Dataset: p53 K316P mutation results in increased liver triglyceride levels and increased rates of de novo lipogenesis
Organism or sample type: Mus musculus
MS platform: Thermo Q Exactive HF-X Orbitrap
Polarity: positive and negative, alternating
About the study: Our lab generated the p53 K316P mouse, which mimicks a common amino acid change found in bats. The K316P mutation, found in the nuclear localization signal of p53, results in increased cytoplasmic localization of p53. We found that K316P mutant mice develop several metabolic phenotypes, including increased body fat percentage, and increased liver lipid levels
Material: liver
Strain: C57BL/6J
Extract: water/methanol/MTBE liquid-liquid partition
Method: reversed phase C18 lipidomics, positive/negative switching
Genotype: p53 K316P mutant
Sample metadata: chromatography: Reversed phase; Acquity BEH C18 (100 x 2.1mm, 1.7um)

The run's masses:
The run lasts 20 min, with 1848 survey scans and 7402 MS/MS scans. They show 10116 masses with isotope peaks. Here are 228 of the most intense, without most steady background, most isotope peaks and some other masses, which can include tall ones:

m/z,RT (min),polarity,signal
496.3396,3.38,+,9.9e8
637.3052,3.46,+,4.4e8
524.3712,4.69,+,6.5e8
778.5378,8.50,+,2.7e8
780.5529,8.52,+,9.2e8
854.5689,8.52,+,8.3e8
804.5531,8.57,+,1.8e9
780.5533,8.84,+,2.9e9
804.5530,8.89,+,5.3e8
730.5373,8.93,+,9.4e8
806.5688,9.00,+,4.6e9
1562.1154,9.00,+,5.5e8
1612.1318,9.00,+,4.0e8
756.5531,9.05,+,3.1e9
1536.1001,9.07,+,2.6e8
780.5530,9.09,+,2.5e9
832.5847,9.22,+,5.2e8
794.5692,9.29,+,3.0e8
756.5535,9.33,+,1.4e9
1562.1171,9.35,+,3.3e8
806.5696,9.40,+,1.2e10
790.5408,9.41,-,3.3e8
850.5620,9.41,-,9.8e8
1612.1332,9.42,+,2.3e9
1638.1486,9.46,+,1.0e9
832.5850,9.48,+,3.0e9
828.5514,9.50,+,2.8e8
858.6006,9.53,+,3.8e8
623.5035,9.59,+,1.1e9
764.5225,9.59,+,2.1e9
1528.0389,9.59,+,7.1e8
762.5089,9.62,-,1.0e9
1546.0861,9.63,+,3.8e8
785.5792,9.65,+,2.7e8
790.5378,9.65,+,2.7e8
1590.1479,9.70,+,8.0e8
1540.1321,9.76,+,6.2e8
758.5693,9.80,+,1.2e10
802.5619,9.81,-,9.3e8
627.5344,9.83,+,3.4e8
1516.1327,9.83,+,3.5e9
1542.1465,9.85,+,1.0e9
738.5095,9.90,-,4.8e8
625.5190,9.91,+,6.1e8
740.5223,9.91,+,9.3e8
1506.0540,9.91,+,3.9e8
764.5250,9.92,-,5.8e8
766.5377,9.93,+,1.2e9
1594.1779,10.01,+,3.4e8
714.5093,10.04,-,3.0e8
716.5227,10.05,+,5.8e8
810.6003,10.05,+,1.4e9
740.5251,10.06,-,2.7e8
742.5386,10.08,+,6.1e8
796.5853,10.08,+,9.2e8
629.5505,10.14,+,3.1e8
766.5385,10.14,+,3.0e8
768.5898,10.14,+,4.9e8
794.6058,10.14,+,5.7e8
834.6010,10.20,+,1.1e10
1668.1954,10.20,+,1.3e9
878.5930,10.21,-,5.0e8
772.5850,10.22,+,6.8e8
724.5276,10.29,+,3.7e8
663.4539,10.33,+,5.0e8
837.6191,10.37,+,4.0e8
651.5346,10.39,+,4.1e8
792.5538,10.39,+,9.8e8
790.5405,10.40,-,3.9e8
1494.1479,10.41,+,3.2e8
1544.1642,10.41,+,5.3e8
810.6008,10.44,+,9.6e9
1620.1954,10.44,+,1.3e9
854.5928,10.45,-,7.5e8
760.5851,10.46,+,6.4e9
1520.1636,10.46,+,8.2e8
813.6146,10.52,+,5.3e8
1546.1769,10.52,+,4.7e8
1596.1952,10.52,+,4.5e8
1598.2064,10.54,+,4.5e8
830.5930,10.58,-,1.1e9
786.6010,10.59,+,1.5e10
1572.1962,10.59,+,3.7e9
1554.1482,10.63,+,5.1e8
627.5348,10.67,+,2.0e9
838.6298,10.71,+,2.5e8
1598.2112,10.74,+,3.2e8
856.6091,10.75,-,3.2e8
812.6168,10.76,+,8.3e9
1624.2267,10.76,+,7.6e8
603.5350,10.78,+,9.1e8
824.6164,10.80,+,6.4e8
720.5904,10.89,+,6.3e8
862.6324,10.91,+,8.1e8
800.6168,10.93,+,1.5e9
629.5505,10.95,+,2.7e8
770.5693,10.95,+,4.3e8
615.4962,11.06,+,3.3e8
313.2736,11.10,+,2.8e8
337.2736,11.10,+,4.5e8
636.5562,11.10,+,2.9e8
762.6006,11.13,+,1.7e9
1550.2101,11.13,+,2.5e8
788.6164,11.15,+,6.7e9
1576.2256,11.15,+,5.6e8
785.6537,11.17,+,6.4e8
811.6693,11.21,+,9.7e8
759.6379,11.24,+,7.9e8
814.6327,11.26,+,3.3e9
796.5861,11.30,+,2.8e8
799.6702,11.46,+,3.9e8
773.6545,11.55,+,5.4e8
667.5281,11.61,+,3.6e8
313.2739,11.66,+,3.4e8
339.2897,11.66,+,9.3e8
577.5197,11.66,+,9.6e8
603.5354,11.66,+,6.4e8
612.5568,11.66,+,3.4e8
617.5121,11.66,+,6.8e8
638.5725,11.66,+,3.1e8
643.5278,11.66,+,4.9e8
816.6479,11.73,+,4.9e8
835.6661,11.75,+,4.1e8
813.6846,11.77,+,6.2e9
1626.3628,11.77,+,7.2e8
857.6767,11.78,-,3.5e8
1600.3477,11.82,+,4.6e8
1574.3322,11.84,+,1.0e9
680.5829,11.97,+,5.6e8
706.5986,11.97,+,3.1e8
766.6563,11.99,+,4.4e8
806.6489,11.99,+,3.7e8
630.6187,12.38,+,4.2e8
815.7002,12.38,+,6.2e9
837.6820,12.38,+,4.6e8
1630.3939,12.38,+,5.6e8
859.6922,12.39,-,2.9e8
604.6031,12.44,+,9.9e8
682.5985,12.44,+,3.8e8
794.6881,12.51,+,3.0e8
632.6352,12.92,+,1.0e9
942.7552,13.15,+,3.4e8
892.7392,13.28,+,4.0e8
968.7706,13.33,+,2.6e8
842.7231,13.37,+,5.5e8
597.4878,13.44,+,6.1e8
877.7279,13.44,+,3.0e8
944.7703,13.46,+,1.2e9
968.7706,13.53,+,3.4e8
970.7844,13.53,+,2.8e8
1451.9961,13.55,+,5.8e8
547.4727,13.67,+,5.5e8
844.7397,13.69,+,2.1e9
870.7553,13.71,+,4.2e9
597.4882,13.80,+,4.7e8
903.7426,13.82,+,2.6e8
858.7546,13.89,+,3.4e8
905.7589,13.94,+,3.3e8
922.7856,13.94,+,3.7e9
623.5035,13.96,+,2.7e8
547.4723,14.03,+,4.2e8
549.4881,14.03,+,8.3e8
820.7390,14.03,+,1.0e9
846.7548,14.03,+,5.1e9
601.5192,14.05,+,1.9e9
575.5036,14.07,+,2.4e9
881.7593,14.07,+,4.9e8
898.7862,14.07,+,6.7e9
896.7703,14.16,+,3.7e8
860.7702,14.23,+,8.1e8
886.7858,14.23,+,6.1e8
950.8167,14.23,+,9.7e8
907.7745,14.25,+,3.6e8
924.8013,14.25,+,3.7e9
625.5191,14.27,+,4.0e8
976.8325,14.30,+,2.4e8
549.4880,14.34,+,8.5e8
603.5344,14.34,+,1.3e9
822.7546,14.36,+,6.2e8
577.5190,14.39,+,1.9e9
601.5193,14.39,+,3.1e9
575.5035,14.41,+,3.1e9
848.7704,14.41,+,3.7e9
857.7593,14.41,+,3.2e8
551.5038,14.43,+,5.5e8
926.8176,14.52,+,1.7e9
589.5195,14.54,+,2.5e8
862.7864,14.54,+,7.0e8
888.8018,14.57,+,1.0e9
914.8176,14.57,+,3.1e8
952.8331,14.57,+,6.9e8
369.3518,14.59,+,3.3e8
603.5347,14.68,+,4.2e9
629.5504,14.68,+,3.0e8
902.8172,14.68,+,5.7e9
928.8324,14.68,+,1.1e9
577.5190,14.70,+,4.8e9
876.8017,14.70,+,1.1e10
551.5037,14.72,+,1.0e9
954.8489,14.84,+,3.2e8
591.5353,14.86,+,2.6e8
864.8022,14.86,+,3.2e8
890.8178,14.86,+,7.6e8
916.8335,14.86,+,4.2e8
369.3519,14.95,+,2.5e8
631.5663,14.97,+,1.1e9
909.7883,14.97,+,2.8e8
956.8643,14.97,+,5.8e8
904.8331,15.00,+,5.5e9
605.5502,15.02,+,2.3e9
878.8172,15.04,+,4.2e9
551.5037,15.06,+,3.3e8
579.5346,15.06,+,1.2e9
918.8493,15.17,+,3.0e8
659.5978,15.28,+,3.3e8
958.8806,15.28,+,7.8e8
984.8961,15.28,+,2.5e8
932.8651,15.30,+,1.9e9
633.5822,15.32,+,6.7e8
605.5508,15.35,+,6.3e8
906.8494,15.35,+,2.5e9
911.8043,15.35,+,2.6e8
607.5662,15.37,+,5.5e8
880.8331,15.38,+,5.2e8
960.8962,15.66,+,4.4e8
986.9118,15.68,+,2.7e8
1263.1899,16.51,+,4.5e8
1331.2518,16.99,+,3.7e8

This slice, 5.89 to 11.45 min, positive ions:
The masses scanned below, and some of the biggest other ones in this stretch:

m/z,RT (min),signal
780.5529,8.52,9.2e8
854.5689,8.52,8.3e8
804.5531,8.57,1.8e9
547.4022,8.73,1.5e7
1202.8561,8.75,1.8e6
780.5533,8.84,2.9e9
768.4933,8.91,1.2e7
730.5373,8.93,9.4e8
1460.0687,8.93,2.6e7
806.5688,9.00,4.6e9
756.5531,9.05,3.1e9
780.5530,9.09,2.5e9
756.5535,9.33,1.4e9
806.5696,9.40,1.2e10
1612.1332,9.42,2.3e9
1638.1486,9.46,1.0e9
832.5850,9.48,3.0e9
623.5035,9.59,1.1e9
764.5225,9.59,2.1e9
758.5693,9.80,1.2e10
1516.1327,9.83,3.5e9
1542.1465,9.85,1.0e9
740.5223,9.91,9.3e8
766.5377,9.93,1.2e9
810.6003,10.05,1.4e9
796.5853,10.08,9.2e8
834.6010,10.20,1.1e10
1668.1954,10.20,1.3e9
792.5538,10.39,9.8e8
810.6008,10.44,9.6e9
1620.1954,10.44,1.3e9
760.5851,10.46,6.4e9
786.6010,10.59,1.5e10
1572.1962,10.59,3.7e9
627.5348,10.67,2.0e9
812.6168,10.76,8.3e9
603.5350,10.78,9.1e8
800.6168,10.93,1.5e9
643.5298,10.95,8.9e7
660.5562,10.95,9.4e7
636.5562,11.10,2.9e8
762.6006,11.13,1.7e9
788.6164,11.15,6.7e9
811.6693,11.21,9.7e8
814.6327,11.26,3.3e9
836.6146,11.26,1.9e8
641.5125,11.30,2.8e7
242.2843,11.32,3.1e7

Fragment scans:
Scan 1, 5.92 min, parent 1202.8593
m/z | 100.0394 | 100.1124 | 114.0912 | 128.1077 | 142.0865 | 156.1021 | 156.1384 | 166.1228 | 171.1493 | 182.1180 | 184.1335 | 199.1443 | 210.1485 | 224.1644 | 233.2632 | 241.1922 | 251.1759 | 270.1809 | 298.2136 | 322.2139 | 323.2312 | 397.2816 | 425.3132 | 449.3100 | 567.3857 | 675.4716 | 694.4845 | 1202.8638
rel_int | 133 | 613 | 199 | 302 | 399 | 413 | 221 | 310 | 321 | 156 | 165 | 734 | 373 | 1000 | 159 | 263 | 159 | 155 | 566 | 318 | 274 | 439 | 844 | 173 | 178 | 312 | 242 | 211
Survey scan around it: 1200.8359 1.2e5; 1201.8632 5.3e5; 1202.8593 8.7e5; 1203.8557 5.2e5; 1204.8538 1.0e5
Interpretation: Small ions: 142.0865 C7H12NO2+, 128.1077 C7H14NO+, 100.1124 C6H14N+, 100.0394 C4H6NO2+.

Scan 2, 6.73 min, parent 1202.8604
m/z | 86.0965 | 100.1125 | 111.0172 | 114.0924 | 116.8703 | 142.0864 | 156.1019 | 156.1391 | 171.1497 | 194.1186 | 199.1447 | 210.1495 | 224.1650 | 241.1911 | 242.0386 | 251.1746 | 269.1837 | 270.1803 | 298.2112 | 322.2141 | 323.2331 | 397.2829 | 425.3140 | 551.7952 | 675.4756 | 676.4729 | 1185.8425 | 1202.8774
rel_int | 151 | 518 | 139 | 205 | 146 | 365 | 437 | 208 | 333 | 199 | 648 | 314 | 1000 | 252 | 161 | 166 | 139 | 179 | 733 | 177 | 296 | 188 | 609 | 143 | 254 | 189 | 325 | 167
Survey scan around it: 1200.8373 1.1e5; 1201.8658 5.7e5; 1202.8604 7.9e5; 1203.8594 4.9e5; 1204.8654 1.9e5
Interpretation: Small ions: 171.1497 C9H19N2O+, 156.1391 C9H18NO+, 114.0924 C6H12NO+, 100.1125 C6H14N+, 86.0965 C5H12N+. Commonly read as 86.0965 (leucine or isoleucine immonium), though other structures fit.

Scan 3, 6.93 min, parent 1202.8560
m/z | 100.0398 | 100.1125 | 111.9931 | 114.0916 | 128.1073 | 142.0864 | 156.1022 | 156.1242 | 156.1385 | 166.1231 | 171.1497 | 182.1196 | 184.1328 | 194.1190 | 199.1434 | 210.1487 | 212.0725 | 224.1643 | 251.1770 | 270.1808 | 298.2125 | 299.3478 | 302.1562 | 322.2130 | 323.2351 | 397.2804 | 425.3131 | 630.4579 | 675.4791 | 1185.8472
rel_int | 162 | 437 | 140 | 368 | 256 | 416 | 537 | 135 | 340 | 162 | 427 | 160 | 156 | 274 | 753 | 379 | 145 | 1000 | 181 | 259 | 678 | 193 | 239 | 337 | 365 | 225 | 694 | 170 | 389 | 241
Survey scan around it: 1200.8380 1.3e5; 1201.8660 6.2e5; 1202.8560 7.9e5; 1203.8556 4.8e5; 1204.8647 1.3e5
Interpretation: Small ions: 171.1497 C9H19N2O+, 166.1231 C10H16NO+, 156.1022 C8H14NO2+, 128.1073 C7H14NO+, 114.0916 C6H12NO+, 100.1125 C6H14N+, 100.0398 C4H6NO2+.

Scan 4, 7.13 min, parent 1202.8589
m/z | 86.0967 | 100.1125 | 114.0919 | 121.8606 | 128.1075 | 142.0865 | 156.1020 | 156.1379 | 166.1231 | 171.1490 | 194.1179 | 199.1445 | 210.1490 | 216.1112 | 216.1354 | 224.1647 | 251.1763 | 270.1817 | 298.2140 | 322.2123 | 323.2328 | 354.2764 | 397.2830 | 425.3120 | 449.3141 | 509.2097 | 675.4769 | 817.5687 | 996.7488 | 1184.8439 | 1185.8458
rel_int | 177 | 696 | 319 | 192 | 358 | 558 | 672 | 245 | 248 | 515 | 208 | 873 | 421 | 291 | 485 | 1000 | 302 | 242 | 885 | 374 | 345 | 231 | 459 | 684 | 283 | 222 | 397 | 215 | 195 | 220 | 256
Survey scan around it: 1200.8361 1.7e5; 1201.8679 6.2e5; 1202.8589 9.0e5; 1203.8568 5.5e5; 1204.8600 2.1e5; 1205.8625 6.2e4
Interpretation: Small ions: 166.1231 C10H16NO+, 128.1075 C7H14NO+, 114.0919 C6H12NO+, 100.1125 C6H14N+, 86.0967 C5H12N+. Commonly read as 86.0967 (leucine or isoleucine immonium), though other structures fit.

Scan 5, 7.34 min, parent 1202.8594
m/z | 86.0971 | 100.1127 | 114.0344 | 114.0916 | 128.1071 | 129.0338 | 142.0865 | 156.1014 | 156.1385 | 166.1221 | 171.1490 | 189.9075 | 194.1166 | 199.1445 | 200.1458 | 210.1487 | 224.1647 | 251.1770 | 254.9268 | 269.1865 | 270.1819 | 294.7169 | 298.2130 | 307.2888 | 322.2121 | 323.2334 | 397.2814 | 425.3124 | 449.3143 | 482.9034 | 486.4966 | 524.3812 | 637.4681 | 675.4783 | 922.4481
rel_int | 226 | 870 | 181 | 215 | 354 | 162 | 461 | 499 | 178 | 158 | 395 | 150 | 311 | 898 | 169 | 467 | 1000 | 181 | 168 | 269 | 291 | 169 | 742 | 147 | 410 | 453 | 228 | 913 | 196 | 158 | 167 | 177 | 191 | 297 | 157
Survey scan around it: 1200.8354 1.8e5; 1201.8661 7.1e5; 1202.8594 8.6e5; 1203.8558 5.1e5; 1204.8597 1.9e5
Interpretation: Small ions: 142.0865 C7H12NO2+, 114.0916 C6H12NO+, 100.1127 C6H14N+, 86.0971 C5H12N+. Commonly read as 86.0971 (leucine or isoleucine immonium), though other structures fit.

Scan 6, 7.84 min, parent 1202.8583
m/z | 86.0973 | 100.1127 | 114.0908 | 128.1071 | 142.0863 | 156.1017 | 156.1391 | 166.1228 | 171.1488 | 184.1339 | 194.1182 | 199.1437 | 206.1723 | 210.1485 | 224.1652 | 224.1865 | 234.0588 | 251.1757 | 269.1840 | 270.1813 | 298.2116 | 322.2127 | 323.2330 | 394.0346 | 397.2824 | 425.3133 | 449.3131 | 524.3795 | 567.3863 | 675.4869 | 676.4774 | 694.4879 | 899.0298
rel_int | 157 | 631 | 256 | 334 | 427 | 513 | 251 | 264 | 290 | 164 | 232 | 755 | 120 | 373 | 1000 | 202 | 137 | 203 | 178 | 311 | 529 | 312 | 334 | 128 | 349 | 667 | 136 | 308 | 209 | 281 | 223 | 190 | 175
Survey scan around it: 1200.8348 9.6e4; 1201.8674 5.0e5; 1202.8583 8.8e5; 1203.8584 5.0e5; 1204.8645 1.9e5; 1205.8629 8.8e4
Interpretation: Small ions: 156.1391 C9H18NO+, 100.1127 C6H14N+, 86.0973 C5H12N+. Commonly read as 86.0973 (leucine or isoleucine immonium), though other structures fit.

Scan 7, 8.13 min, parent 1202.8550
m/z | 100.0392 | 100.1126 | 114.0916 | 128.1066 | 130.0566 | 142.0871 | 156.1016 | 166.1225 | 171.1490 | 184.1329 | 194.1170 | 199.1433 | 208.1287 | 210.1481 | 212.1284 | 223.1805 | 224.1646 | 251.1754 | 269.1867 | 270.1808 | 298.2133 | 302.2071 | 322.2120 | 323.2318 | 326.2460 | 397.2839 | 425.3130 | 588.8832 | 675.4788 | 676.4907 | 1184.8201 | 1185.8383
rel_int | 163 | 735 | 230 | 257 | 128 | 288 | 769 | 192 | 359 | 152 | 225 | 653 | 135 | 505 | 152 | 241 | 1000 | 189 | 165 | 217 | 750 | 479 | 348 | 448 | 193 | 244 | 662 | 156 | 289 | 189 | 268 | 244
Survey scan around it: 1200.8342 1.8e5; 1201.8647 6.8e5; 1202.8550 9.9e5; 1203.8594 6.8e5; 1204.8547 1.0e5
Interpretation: Ion C62H112N11O12+, likely [M+H]+ of C62H111N11O12; structure open. (p = 0.96).
Fragment ions: 100.0392 = C4H6NO2+; 100.1126 = C6H14N+; 114.0916 = C6H12NO+; 142.0871 = C7H12NO2+; 166.1225 = C10H16NO+; 171.1490 = C9H19N2O+; 194.1170 = C9H14N4O+•; 210.1481 = C10H18N4O+•; 212.1284 = C11H18NO3+; 223.1805 = C13H23N2O+; 224.1646 = C13H22NO2+; 251.1754 = C14H23N2O2+; 269.1867 = C14H25N2O3+; 270.1808 = C11H22N6O2+•; 298.2133 = C15H28N3O3+; 322.2120 = C13H24N9O+; 323.2318 = C14H27N8O+; 326.2460 = C17H32N3O3+; 1184.8201 = C62H108N10O12+•

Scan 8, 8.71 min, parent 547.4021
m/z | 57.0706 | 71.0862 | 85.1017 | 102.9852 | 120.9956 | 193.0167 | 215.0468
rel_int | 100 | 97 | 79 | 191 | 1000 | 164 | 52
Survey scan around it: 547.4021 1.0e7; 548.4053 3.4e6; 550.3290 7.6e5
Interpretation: Best ion formula, uncertain: C30H59O6S+. This ion alone may not settle the call. (p = 0.86).
Fragment ions: 57.0706 = C4H9+; 71.0862 = C5H11+; 85.1017 = C6H13+; 102.9852 = C3H3O2S+; 120.9956 = C3H5O3S+; 193.0167 = C6H9O5S+

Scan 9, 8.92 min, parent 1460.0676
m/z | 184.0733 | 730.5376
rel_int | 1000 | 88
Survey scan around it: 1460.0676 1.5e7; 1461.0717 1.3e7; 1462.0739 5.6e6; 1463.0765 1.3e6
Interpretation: Probably PC 32:2, C40H76NO8P, as [2M+H]+. This ion alone may not settle the call. (p = 0.78).
Fragment ions: 184.0733 = C5H15NO4P+

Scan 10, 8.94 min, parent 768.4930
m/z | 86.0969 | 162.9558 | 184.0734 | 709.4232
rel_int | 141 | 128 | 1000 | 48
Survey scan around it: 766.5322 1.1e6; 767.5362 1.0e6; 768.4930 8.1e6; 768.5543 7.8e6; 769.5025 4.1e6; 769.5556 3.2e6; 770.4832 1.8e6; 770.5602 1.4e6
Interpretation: Comes out with scan 9, and the two masses fit one molecule, C40H76NO8P, as [2M+H]+ there and [M+K]+ here. The ion is then C40H76KNO8P+.
Fragment ions: 86.0969 = C5H12N+; 162.9558 = C2H5KO4P+; 709.4232 = C37H67KO8P+ loss of C3H9N

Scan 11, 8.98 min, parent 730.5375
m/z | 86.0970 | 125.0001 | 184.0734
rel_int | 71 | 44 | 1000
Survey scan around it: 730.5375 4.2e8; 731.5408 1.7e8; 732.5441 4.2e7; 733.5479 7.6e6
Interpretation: Appears at about the same time as scan 9, and the two masses fit one molecule, C40H76NO8P, as [2M+H]+ there and [M+H]+ here. phosphatidylcholine; PC 32:2; C40H76NO8P; [M+H]+. Only the total of carbons and double bonds is known.
Fragment ions: 86.0970 = C5H12N+; 125.0001 = C2H6O4P+; 184.0734 = C5H15NO4P+

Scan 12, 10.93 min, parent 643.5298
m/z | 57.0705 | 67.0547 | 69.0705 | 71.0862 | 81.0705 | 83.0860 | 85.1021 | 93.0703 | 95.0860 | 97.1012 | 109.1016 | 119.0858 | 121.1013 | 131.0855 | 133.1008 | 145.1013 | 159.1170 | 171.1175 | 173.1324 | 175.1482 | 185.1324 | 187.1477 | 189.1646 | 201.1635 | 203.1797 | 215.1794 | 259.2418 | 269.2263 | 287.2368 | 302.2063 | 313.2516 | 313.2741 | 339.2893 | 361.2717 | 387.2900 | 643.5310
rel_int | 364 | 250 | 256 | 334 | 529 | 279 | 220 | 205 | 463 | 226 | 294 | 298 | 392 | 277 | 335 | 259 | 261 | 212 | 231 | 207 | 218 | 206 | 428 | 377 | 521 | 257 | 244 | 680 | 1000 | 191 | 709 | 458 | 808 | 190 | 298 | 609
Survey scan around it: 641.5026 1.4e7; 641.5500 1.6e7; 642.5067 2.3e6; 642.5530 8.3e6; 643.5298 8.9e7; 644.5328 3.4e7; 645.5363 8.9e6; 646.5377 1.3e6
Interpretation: Ion formula C41H71O5+; adduct and structure open. (p = 1.00).
Fragment ions: 57.0705 = C4H9+; 67.0547 = C5H7+; 69.0705 = C5H9+; 71.0862 = C5H11+; 81.0705 = C6H9+; 83.0860 = C6H11+; 85.1021 = C6H13+; 93.0703 = C7H9+; 95.0860 = C7H11+; 97.1012 = C7H13+; 109.1016 = C8H13+; 119.0858 = C9H11+; 121.1013 = C9H13+; 131.0855 = C10H11+; 133.1008 = C10H13+; 145.1013 = C11H13+; 159.1170 = C12H15+; 171.1175 = C13H15+; 173.1324 = C13H17+; 175.1482 = C13H19+; 185.1324 = C14H17+; 189.1646 = C14H21+; 203.1797 = C15H23+; 215.1794 = C16H23+; 269.2263 = C20H29+; 313.2741 = C19H37O3+; 339.2893 = C21H39O3+; 387.2900 = C25H39O3+; 643.5310 = C41H71O5+ precursor

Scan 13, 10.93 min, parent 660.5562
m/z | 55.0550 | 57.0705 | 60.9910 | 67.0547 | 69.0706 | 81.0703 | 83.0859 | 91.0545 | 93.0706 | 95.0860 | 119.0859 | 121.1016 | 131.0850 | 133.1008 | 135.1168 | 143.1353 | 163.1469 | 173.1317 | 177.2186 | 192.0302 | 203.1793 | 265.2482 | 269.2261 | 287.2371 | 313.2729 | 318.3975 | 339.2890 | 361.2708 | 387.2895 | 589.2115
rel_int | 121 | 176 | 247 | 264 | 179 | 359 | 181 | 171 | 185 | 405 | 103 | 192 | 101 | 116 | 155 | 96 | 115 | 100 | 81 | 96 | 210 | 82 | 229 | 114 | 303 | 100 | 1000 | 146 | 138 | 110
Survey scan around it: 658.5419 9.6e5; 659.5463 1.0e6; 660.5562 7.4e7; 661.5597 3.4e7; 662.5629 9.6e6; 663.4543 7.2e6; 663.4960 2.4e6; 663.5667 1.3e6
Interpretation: Ion formula C41H74NO5+; adduct and structure open. (p = 1.00).
Fragment ions: 55.0550 = C4H7+; 57.0705 = C4H9+; 67.0547 = C5H7+; 69.0706 = C5H9+; 81.0703 = C6H9+; 83.0859 = C6H11+; 91.0545 = C7H7+; 93.0706 = C7H9+; 95.0860 = C7H11+; 119.0859 = C9H11+; 121.1016 = C9H13+; 131.0850 = C10H11+; 133.1008 = C10H13+; 135.1168 = C10H15+; 192.0302 = C9H6NO4+; 203.1793 = C15H23+; 287.2371 = C20H31O+; 387.2895 = C25H39O3+

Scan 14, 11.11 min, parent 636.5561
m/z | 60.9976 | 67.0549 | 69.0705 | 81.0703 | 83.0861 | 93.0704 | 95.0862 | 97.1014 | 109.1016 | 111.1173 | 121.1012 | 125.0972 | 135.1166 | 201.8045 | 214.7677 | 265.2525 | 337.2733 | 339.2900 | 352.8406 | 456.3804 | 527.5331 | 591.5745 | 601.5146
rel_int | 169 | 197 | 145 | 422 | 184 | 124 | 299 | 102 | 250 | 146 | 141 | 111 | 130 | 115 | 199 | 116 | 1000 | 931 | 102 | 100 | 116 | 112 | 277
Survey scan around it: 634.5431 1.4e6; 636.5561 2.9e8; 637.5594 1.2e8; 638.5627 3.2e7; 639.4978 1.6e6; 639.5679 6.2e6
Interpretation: Ion formula C39H74NO5+; adduct and structure open. (p = 1.00).
Fragment ions: 67.0549 = C5H7+; 69.0705 = C5H9+; 81.0703 = C6H9+; 83.0861 = C6H11+; 93.0704 = C7H9+; 95.0862 = C7H11+; 97.1014 = C7H13+; 109.1016 = C8H13+; 111.1173 = C8H15+; 121.1012 = C9H13+; 125.0972 = C8H13O+; 135.1166 = C10H15+; 265.2525 = C18H33O+; 339.2900 = C21H39O3+

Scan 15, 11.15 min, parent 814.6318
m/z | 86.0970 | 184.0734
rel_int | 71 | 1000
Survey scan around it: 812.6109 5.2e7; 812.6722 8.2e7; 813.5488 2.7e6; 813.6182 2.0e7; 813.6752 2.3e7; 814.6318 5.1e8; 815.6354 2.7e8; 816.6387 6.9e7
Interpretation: phosphatidylcholine; PC 38:2; C46H88NO8P; [M+H]+.
Fragment ions: 86.0970 = C5H12N+; 184.0734 = C5H15NO4P+

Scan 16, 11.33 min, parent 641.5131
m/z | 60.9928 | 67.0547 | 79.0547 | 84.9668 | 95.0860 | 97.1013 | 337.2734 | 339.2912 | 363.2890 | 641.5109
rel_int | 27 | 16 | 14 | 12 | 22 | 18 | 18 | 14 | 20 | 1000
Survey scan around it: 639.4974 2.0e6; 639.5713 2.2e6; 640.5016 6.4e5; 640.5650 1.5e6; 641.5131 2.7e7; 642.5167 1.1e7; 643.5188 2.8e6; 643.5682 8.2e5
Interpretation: Best ion formula, uncertain: C39H70NaO5+.
Fragment ions: 60.9928 = CHO3+; 67.0547 = C5H7+; 79.0547 = C6H7+; 95.0860 = C7H11+; 97.1013 = C7H13+; 337.2734 = C19H38NaO3+; 339.2912 = C21H39O3+; 363.2890 = C21H40NaO3+; 641.5109 = C39H70NaO5+ precursor

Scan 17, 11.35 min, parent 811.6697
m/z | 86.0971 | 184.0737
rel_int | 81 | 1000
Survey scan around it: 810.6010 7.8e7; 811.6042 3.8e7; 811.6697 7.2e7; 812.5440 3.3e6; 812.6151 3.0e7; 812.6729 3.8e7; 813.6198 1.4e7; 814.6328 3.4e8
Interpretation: Probably SM 42:3;O2, C47H91N2O6P, as [M+H]+. (p = 0.76).
Fragment ions: 86.0971 = C5H12N+; 184.0737 = C5H15NO4P+

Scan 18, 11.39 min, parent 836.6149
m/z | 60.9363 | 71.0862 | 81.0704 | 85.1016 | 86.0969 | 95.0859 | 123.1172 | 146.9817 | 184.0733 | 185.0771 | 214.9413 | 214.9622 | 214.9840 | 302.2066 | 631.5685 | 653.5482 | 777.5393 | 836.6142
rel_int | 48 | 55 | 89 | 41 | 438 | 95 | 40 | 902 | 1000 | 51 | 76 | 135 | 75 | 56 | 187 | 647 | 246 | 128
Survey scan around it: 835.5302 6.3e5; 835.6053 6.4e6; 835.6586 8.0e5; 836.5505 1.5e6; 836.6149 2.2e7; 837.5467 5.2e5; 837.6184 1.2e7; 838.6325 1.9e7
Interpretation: This mass peaks at the same time as that of scan 15, and the two masses fit one molecule, C46H88NO8P, as [M+H]+ there and [M+Na]+ here. The ion is then C46H88NNaO8P+.
Fragment ions: 71.0862 = C5H11+; 81.0704 = C6H9+; 85.1016 = C6H13+; 86.0969 = C5H12N+; 95.0859 = C7H11+; 123.1172 = C9H15+; 146.9817 = C2H5NaO4P+; 836.6142 = C46H88NNaO8P+ precursor

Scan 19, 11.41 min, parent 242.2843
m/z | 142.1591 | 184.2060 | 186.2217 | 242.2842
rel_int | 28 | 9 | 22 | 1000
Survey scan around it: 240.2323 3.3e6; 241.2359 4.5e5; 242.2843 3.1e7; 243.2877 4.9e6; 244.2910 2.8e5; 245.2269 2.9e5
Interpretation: Likely Tetrabutylammonium, CCCC[N+](CCCC)(CCCC)CCCC or a close isomer (C16H36N, [M]+). (p = 0.88).
Structure candidates for C16H36N [M]+, most likely first: 0.48 Tetrabutylammonium, CCCC[N+](CCCC)(CCCC)CCCC; 0.52 something else
Fragment ions: 142.1591 = C9H20N+; 184.2060 = C12H26N+ loss of C4H10; 186.2217 = C12H28N+ loss of C4H8; 242.2842 = C16H36N+ precursor

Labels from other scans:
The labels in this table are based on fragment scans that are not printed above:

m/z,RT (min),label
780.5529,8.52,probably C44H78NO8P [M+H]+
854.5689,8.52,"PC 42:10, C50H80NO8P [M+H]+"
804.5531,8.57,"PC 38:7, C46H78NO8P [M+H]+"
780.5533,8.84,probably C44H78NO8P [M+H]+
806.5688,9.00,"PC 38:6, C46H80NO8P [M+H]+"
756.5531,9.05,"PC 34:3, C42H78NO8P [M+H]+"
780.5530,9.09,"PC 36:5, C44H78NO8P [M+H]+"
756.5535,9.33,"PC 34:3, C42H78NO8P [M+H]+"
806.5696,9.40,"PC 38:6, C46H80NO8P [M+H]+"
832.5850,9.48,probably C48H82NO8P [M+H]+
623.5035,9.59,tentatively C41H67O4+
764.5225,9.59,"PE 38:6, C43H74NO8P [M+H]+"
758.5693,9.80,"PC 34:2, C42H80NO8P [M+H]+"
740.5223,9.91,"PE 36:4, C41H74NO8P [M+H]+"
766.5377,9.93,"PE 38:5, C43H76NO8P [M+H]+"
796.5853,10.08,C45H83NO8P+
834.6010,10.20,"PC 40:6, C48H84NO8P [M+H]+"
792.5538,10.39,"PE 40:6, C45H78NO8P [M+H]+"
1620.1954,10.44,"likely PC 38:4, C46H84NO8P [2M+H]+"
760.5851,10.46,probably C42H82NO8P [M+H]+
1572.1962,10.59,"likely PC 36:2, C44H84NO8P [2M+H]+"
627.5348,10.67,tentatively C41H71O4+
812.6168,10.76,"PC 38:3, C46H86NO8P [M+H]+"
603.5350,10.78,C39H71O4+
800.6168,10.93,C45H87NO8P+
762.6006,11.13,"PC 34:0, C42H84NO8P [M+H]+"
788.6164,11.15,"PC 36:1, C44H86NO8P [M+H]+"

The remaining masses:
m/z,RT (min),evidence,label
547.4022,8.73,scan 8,tentatively C30H59O6S+
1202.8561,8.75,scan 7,probably C62H111N11O12 [M+H]+
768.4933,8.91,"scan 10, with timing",probably [M+K]+ of the molecule that gives 730.5373 (PC 32:2)
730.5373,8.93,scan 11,"PC 32:2, C40H76NO8P [M+H]+"
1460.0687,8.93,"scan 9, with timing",probably [2M+H]+ of the molecule that gives 730.5373 (PC 32:2)
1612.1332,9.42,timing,probably [2M+H]+ of the molecule that gives 806.5696 (PC 38:6)
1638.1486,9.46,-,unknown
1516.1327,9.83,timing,probably [2M+H]+ of the molecule that gives 758.5693 (PC 34:2)
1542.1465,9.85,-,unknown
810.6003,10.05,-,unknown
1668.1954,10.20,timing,probably [2M+H]+ of the molecule that gives 834.6010 (PC 40:6)
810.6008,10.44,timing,probably [M+H]+ of the molecule that gives 1620.1954 (likely PC 38:4)
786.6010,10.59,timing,probably [M+H]+ of the molecule that gives 1572.1962 (likely PC 36:2)
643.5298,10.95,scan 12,C41H71O5+
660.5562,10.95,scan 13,C41H74NO5+
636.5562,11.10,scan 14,C39H74NO5+
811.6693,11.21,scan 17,"likely SM 42:3;O2, C47H91N2O6P [M+H]+"
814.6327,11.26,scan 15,"PC 38:2, C46H88NO8P [M+H]+"
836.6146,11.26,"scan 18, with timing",probably [M+Na]+ of the molecule that gives 814.6327 (PC 38:2)
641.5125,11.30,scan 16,tentatively C39H70NaO5+
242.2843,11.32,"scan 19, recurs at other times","likely Tetrabutylammonium or an isomer, C16H36N [M]+, usually a lab contaminant (perhaps background, or a peak's tail)"

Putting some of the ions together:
- At 8.93 min, 3 masses probably come from one molecule, PC 32:2 (C40H76NO8P): 730.5373 [M+H]+, 768.4933 [M+K]+ and 1460.0687 [2M+H]+.
- At 9.40 min, 2 masses probably come from one molecule, PC 38:6 (C46H80NO8P): 806.5696 [M+H]+ and 1612.1332 [2M+H]+.
- At 9.80 min, 2 masses probably come from one molecule, PC 34:2 (C42H80NO8P): 758.5693 [M+H]+ and 1516.1327 [2M+H]+.
- At 10.20 min, 2 masses probably come from one molecule, PC 40:6 (C48H84NO8P): 834.6010 [M+H]+ and 1668.1954 [2M+H]+.
- At 10.44 min, 2 masses probably come from one molecule, likely PC 38:4 (C46H84NO8P): 1620.1954 [2M+H]+ and 810.6008 [M+H]+.
- At 10.59 min, 2 masses probably come from one molecule, likely PC 36:2 (C44H84NO8P): 1572.1962 [2M+H]+ and 786.6010 [M+H]+.
- At 11.26 min, 2 masses probably come from one molecule, PC 38:2 (C46H88NO8P): 814.6327 [M+H]+ and 836.6146 [M+Na]+.